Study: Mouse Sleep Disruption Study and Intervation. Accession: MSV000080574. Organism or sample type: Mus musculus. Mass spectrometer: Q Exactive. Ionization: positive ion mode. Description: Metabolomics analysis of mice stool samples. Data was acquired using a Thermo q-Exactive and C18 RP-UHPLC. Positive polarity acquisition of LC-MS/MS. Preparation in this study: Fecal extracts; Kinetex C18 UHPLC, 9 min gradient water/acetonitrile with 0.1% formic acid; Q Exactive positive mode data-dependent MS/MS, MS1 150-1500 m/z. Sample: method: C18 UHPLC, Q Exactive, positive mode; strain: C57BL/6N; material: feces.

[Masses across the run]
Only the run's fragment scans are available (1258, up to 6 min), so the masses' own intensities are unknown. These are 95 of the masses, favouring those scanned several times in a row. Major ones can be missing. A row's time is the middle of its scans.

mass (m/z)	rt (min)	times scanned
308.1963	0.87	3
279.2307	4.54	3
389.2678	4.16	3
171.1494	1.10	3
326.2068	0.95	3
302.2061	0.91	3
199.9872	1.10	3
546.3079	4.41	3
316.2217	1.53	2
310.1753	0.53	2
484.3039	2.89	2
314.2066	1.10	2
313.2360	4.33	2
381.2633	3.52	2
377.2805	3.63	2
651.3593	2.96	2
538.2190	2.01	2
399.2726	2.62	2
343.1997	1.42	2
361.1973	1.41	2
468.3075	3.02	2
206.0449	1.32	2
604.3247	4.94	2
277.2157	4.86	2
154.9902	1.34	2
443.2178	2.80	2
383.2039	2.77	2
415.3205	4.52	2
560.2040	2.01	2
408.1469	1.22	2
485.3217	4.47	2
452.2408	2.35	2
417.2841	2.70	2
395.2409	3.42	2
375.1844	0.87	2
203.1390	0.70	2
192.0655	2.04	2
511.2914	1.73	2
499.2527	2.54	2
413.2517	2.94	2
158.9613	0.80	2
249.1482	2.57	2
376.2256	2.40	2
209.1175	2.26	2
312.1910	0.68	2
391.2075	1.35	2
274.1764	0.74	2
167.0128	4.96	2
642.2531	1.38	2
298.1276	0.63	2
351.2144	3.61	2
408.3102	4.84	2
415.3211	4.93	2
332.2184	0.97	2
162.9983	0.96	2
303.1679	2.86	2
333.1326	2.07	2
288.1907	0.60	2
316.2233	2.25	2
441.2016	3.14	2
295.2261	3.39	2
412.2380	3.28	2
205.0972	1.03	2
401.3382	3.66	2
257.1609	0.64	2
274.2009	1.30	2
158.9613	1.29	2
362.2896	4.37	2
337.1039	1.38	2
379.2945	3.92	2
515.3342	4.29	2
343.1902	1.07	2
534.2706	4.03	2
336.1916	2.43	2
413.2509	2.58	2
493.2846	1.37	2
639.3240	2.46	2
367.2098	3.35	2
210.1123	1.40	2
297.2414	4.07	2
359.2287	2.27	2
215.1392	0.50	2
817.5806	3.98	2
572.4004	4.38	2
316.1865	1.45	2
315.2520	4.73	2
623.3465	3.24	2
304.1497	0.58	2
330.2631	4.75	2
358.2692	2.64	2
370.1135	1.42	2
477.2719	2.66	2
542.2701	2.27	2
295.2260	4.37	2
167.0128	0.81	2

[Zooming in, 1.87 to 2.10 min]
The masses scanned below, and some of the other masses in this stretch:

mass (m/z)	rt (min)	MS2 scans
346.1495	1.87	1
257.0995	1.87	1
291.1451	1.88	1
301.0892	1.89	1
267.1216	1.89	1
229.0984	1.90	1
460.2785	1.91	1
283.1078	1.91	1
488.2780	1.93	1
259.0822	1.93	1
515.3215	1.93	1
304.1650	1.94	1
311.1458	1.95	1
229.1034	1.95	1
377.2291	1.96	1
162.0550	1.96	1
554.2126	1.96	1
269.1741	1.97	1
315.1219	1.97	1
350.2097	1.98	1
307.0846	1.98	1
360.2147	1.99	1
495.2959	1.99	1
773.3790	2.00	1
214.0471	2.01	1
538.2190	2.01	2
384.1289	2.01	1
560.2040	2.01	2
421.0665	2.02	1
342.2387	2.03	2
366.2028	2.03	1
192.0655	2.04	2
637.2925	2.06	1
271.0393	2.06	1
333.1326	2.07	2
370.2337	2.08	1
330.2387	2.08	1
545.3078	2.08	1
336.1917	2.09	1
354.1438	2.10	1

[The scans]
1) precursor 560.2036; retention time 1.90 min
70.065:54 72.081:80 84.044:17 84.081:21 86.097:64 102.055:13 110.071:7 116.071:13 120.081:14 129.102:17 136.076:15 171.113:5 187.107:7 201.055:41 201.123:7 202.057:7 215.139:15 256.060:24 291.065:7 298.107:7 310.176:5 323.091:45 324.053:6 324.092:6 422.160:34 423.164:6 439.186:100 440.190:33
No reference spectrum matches. No formula scored well. Fragments with one fitting formula: 120.081 C8H10N+, 116.071 C5H10NO2+, 102.055 C4H8NO2+, 86.097 C5H12N+, 84.081 C5H10N+, 84.044 C4H6NO+, 72.081 C4H10N+, 70.065 C4H8N+.

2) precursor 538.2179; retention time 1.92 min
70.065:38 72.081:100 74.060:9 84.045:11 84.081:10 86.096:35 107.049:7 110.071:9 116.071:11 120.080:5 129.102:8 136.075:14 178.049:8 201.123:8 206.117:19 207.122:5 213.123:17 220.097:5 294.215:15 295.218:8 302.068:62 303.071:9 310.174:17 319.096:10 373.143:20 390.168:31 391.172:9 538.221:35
Ion C25H36N3O8S+, likely [M+H]+ of C25H35N3O8S; structure open. A better scan would help confirm this. Confidence 0.85.
Peak formulas, by exact mass:
538.221 C25H36N3O8S+ (precursor)
319.096 C12H19N2O6S+
302.068 C12H16NO6S+
220.097 C12H14NO3+
213.123 C10H17N2O3+
206.117 C12H16NO2+
201.123 C9H17N2O3+
178.049 C9H8NO3+
136.075 C8H10NO+
129.102 C6H13N2O+
120.080 C8H10N+
116.071 C5H10NO2+
110.071 C5H8N3+
107.049 C7H7O+
86.096 C5H12N+
84.081 C5H10N+
84.045 C4H6NO+
74.060 C3H8NO+
72.081 C4H10N+
70.065 C4H8N+

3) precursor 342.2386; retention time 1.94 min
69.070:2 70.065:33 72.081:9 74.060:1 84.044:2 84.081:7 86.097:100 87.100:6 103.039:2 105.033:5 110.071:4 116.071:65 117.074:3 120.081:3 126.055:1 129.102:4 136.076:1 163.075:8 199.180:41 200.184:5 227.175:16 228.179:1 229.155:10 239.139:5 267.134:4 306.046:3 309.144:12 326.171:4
Tentatively Ile-Ile-Pro, CCC(C)C(N)C(=O)NC(C(=O)N1CCCC1C(=O)O)C(C)CC or a related isomer (C17H31N3O4, [M+H]+). Confidence 0.52. Class: Carboxylic acids and derivatives.
Chance of each structure for C17H31N3O4 [M+H]+:
Ile-Ile-Pro, CCC(C)C(N)C(=O)NC(C(=O)N1CCCC1C(=O)O)C(C)CC 25%
Ile-Leu-Pro, CCC(C)C(N)C(=O)NC(CC(C)C)C(=O)N1CCCC1C(=O)O 8%
Leu-Ile-Pro, CCC(C)C(NC(=O)C(N)CC(C)C)C(=O)N1CCCC1C(=O)O 5%
Leu-Leu-Pro, CC(C)CC(N)C(=O)NC(CC(C)C)C(=O)N1CCCC1C(=O)O 5%
something else 57%
Peak formulas, by exact mass:
239.139 C12H19N2O3+
229.155 C11H21N2O3+
227.175 C12H23N2O2+
199.180 C11H23N2O+
163.075 C10H11O2+
116.071 C5H10NO2+
105.033 C7H5O+
86.097 C5H12N+
84.081 C5H10N+
72.081 C4H10N+
70.065 C4H8N+

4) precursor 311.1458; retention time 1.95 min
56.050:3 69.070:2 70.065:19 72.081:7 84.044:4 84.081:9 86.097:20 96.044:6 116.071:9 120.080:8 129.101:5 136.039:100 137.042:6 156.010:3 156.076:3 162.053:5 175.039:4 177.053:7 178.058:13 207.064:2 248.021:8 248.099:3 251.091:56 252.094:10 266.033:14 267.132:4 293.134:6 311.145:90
Tentative composition C12H19N6O4+. The call may need more than this one scan. Confidence 0.70.
Peak formulas, by exact mass:
311.145 C12H19N6O4+ (precursor)
251.091 C11H13N3O4+•
136.039 C7H6NO2+
129.101 C6H13N2O+
120.080 C8H10N+
116.071 C5H10NO2+
96.044 C5H6NO+
86.097 C5H12N+
84.081 C5H10N+
84.044 C4H6NO+
72.081 C4H10N+
70.065 C4H8N+

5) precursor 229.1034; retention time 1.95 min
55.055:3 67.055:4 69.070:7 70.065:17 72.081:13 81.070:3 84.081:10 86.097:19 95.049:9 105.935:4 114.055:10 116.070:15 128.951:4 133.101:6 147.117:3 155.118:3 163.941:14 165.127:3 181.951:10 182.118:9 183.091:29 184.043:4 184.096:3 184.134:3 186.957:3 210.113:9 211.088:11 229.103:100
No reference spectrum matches. No formula scored well. Fragments with one fitting formula: 69.070 C5H9+, 67.055 C5H7+, 55.055 C4H7+.

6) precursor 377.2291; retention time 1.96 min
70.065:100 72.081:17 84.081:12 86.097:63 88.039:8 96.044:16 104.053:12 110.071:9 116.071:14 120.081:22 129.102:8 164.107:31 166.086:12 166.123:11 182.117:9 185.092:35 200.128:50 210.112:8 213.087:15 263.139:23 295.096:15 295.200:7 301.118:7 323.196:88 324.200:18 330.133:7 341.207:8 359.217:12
Ion C17H33N2O7+, likely [M+H]+ of C17H32N2O7; structure open. Confidence 0.86.
Peak formulas, by exact mass:
359.217 C17H31N2O6+
341.207 C17H29N2O5+
323.196 C17H27N2O4+
295.200 C16H27N2O3+
263.139 C14H19N2O3+
200.128 C10H18NO3+
185.092 C8H13N2O3+
182.117 C10H16NO2+
166.123 C10H16NO+
166.086 C9H12NO2+
164.107 C10H14NO+
129.102 C6H13N2O+
120.081 C8H10N+
116.071 C5H10NO2+
96.044 C5H6NO+
88.039 C3H6NO2+
86.097 C5H12N+
84.081 C5H10N+
72.081 C4H10N+
70.065 C4H8N+

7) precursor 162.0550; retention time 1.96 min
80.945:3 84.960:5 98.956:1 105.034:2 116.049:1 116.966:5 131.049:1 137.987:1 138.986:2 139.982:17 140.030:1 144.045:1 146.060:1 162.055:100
Likely magnesium adduct ion: MgC3H12N3OS+. Confidence 0.56.

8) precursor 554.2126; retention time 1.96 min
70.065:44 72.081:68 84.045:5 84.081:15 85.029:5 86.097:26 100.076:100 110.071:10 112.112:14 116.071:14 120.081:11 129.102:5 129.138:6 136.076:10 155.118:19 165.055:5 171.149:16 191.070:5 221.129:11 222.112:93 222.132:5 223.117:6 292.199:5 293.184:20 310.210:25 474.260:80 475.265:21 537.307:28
Tentative composition C25H36N3O9S+. A better scan would help confirm this. Confidence 0.72.
Peak formulas, by exact mass:
474.260 C25H36N3O6+
293.184 C16H25N2O3+
222.112 C12H16NO3+
221.129 C12H17N2O2+
191.070 C11H11O3+
171.149 C9H19N2O+
165.055 C9H9O3+
155.118 C8H15N2O+
136.076 C8H10NO+
129.138 C7H17N2+
129.102 C6H13N2O+
120.081 C8H10N+
116.071 C5H10NO2+
112.112 C7H14N+
110.071 C5H8N3+
100.076 C5H10NO+
86.097 C5H12N+
85.029 C4H5O2+
84.081 C5H10N+
84.045 C4H6NO+
72.081 C4H10N+
70.065 C4H8N+

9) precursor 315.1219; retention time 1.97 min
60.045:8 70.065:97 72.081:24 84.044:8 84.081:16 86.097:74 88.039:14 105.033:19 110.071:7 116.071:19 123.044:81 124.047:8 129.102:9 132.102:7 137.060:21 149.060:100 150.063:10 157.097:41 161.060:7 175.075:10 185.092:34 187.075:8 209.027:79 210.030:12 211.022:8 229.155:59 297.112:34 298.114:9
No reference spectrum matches. No formula scored well. Neutral losses: H2O to 297.112. Fragments with one fitting formula: 116.071 C5H10NO2+, 88.039 C3H6NO2+, 86.097 C5H12N+, 84.081 C5H10N+, 84.044 C4H6NO+, 72.081 C4H10N+, 70.065 C4H8N+, 60.045 C2H6NO+.

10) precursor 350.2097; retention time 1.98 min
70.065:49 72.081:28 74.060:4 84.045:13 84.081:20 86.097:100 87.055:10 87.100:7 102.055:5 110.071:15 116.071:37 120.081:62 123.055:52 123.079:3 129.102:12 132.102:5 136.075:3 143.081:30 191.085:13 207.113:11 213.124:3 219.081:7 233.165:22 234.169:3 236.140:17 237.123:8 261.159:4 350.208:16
Ion C18H28N3O4+, likely [M+H]+ of C18H27N3O4; structure open. Confidence 0.76.
Peak formulas, by exact mass:
350.208 C18H28N3O4+ (precursor)
237.123 C12H17N2O3+
236.140 C12H18N3O2+
233.165 C14H21N2O+
207.113 C11H15N2O2+
191.085 C15H11+
143.081 C6H11N2O2+
132.102 C6H14NO2+
129.102 C6H13N2O+
123.055 C6H7N2O+
120.081 C8H10N+
116.071 C5H10NO2+
110.071 C5H8N3+
102.055 C4H8NO2+
87.055 C3H7N2O+
86.097 C5H12N+
84.081 C5H10N+
84.045 C4H6NO+
74.060 C3H8NO+
72.081 C4H10N+
70.065 C4H8N+

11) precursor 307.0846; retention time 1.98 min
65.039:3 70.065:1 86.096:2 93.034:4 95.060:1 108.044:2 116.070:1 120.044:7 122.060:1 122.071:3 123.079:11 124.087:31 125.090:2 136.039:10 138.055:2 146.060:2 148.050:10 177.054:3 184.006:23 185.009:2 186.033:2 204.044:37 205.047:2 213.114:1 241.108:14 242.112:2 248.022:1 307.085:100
[M+H]+ of C13H14N4O3S, probably Cc1cc(C)nc(NS(=O)(=O)c2ccc(NC=O)cc2)n1. Confidence 0.73. Class: Benzene and substituted derivatives.
Chance of each structure for C13H14N4O3S [M+H]+:
Cc1cc(C)nc(NS(=O)(=O)c2ccc(NC=O)cc2)n1 73%
something else 27%
Peak formulas, by exact mass:
307.085 C13H15N4O3S+ (precursor)
241.108 C13H13N4O+
204.044 C6H10N3O3S+
186.033 C6H8N3O2S+
184.006 C7H6NO3S+
177.054 C10H9O3+
148.050 C7H6N3O+
146.060 C9H8NO+
138.055 C7H8NO2+
136.039 C7H6NO2+
124.087 C6H10N3+
123.079 C6H9N3+•
122.071 C6H8N3+
120.044 C7H6NO+
108.044 C6H6NO+
93.034 C6H5O+
65.039 C5H5+

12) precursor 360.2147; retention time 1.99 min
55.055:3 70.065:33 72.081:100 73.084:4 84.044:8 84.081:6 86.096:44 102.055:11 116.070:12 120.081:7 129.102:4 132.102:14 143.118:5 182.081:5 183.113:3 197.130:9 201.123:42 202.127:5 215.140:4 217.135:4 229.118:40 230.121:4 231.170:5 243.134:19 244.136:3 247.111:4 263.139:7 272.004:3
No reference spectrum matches. No formula scored well. Fragments with one fitting formula: 120.081 C8H10N+, 116.070 C5H10NO2+, 102.055 C4H8NO2+, 86.096 C5H12N+, 84.081 C5H10N+, 84.044 C4H6NO+, 72.081 C4H10N+, 70.065 C4H8N+.

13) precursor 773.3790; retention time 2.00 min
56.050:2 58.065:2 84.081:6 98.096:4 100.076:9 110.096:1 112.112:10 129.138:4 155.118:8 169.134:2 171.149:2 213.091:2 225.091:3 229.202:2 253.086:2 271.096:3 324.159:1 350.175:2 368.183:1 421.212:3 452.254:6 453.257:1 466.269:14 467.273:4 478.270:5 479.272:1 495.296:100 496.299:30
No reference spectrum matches. No formula scored well. Fragments with one fitting formula: 112.112 C7H14N+, 84.081 C5H10N+.

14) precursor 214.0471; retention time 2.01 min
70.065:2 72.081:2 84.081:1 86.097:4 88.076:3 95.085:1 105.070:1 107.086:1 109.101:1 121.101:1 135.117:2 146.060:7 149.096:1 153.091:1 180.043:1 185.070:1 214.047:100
Tentatively 5-hydroxyindole-3-acetic acid, O=C(O)Cc1c[nH]c2ccc(O)cc12 or a related isomer (C10H9NO3, [M+Na]+).

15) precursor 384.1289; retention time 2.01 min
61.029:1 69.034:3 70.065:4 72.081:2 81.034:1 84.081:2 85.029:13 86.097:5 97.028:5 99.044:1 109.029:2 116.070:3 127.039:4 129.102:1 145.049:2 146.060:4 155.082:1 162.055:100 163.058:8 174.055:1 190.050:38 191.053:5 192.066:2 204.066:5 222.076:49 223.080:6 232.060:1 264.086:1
Ion C17H22NO9+, likely [M+H]+ of C17H21NO9; structure open. Confidence 0.78.
Peak formulas, by exact mass:
222.076 C11H12NO4+
204.066 C11H10NO3+
190.050 C10H8NO3+
162.055 C9H8NO2+
146.060 C9H8NO+
97.028 C5H5O2+
86.097 C5H12N+
85.029 C4H5O2+
70.065 C4H8N+

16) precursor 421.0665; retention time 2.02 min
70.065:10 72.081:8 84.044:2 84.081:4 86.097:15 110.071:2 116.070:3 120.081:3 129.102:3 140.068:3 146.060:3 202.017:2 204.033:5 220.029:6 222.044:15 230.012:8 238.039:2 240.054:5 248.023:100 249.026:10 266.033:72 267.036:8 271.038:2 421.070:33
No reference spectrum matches. Candidate ion formulas, none certain: C13H19N4O8P2+ 0.20. Fragments with one fitting formula: 86.097 C5H12N+, 72.081 C4H10N+, 70.065 C4H8N+.

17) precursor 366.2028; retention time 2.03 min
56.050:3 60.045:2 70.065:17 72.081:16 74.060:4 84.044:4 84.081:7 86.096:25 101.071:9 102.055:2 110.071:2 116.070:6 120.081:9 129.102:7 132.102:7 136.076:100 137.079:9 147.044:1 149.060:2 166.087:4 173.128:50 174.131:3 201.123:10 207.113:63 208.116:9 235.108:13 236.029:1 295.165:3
Tentatively Thr-Val-Phe, CC(C)C(NC(=O)C(N)C(C)O)C(=O)NC(Cc1ccccc1)C(=O)O or a related isomer (C18H27N3O5, [M+H]+). Confidence 0.57. Class: Polypeptides.
Peak formulas, by exact mass:
235.108 C12H15N2O3+
207.113 C11H15N2O2+
201.123 C9H17N2O3+
173.128 C8H17N2O2+
166.087 C9H12NO2+
136.076 C8H10NO+
132.102 C6H14NO2+
129.102 C6H13N2O+
120.081 C8H10N+
116.070 C5H10NO2+
101.071 C4H9N2O+
86.096 C5H12N+
84.081 C5H10N+
74.060 C3H8NO+
72.081 C4H10N+
70.065 C4H8N+

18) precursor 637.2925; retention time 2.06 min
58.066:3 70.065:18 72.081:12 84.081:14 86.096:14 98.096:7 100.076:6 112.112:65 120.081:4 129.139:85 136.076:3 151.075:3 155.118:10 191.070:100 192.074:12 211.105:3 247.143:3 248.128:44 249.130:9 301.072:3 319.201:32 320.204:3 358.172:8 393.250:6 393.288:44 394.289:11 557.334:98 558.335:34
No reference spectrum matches. No formula scored well. Neutral losses: SO3 to 557.334. Fragments with one fitting formula: 129.139 C7H17N2+, 112.112 C7H14N+, 98.096 C6H12N+, 86.096 C5H12N+, 84.081 C5H10N+, 72.081 C4H10N+, 70.065 C4H8N+.

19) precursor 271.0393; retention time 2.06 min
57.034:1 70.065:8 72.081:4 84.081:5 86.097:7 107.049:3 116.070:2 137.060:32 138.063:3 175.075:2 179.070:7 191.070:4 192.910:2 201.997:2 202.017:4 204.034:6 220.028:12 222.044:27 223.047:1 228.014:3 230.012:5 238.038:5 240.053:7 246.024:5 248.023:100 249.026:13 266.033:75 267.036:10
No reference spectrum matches. No formula scored well. Fragments with one fitting formula: 70.065 C4H8N+.

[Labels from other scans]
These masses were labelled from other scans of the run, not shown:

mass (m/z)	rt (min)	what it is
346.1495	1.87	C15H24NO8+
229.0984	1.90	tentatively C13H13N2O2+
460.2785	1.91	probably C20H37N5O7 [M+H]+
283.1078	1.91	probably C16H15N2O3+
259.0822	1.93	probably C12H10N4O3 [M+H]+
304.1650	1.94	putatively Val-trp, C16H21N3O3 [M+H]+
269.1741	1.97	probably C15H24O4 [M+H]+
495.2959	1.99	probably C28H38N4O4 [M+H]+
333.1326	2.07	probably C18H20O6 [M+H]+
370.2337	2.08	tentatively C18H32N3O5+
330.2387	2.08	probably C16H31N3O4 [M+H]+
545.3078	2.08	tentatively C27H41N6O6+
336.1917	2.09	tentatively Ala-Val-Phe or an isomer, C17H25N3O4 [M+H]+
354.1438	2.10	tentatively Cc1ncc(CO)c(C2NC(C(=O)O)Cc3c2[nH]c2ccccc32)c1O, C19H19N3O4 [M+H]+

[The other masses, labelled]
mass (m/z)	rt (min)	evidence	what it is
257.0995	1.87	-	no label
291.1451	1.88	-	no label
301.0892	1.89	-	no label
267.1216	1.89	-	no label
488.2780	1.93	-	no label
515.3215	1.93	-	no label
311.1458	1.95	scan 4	tentatively C12H19N6O4+
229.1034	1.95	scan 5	no label
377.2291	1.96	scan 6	probably C17H32N2O7 [M+H]+
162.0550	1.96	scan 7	probably a magnesium adduct ion
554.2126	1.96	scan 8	tentatively C25H36N3O9S+
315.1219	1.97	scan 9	no label
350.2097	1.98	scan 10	probably C18H27N3O4 [M+H]+
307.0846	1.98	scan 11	likely Cc1cc(C)nc(NS(=O)(=O)c2ccc(NC=O)cc2)n1, C13H14N4O3S [M+H]+
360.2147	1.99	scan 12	no label
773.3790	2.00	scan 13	no label
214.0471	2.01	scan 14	tentatively 5-hydroxyindole-3-acetic acid or an isomer, C10H9NO3 [M+Na]+
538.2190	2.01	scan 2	probably C25H35N3O8S [M+H]+
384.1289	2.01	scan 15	probably C17H21NO9 [M+H]+
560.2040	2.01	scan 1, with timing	probably [M+Na]+ of the molecule that gives 538.2190 (C25H35N3O8S)
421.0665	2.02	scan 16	no label
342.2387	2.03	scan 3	tentatively Ile-Ile-Pro or an isomer, C17H31N3O4 [M+H]+
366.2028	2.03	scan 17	tentatively Thr-Val-Phe or an isomer, C18H27N3O5 [M+H]+
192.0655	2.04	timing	probably [M+H]+ of the molecule that gives 214.0471 (tentatively 5-hydroxyindole-3-acetic acid or an isomer)
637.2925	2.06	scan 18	no label
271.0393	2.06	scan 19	no label

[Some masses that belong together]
- At 2.01 min, 2 masses probably come from one molecule, tentatively 5-hydroxyindole-3-acetic acid or an isomer (C10H9NO3): 214.0471 [M+Na]+ and 192.0655 [M+H]+.
- At 2.01 min, 2 masses probably come from one molecule, C25H35N3O8S: 538.2190 [M+H]+ and 560.2040 [M+Na]+.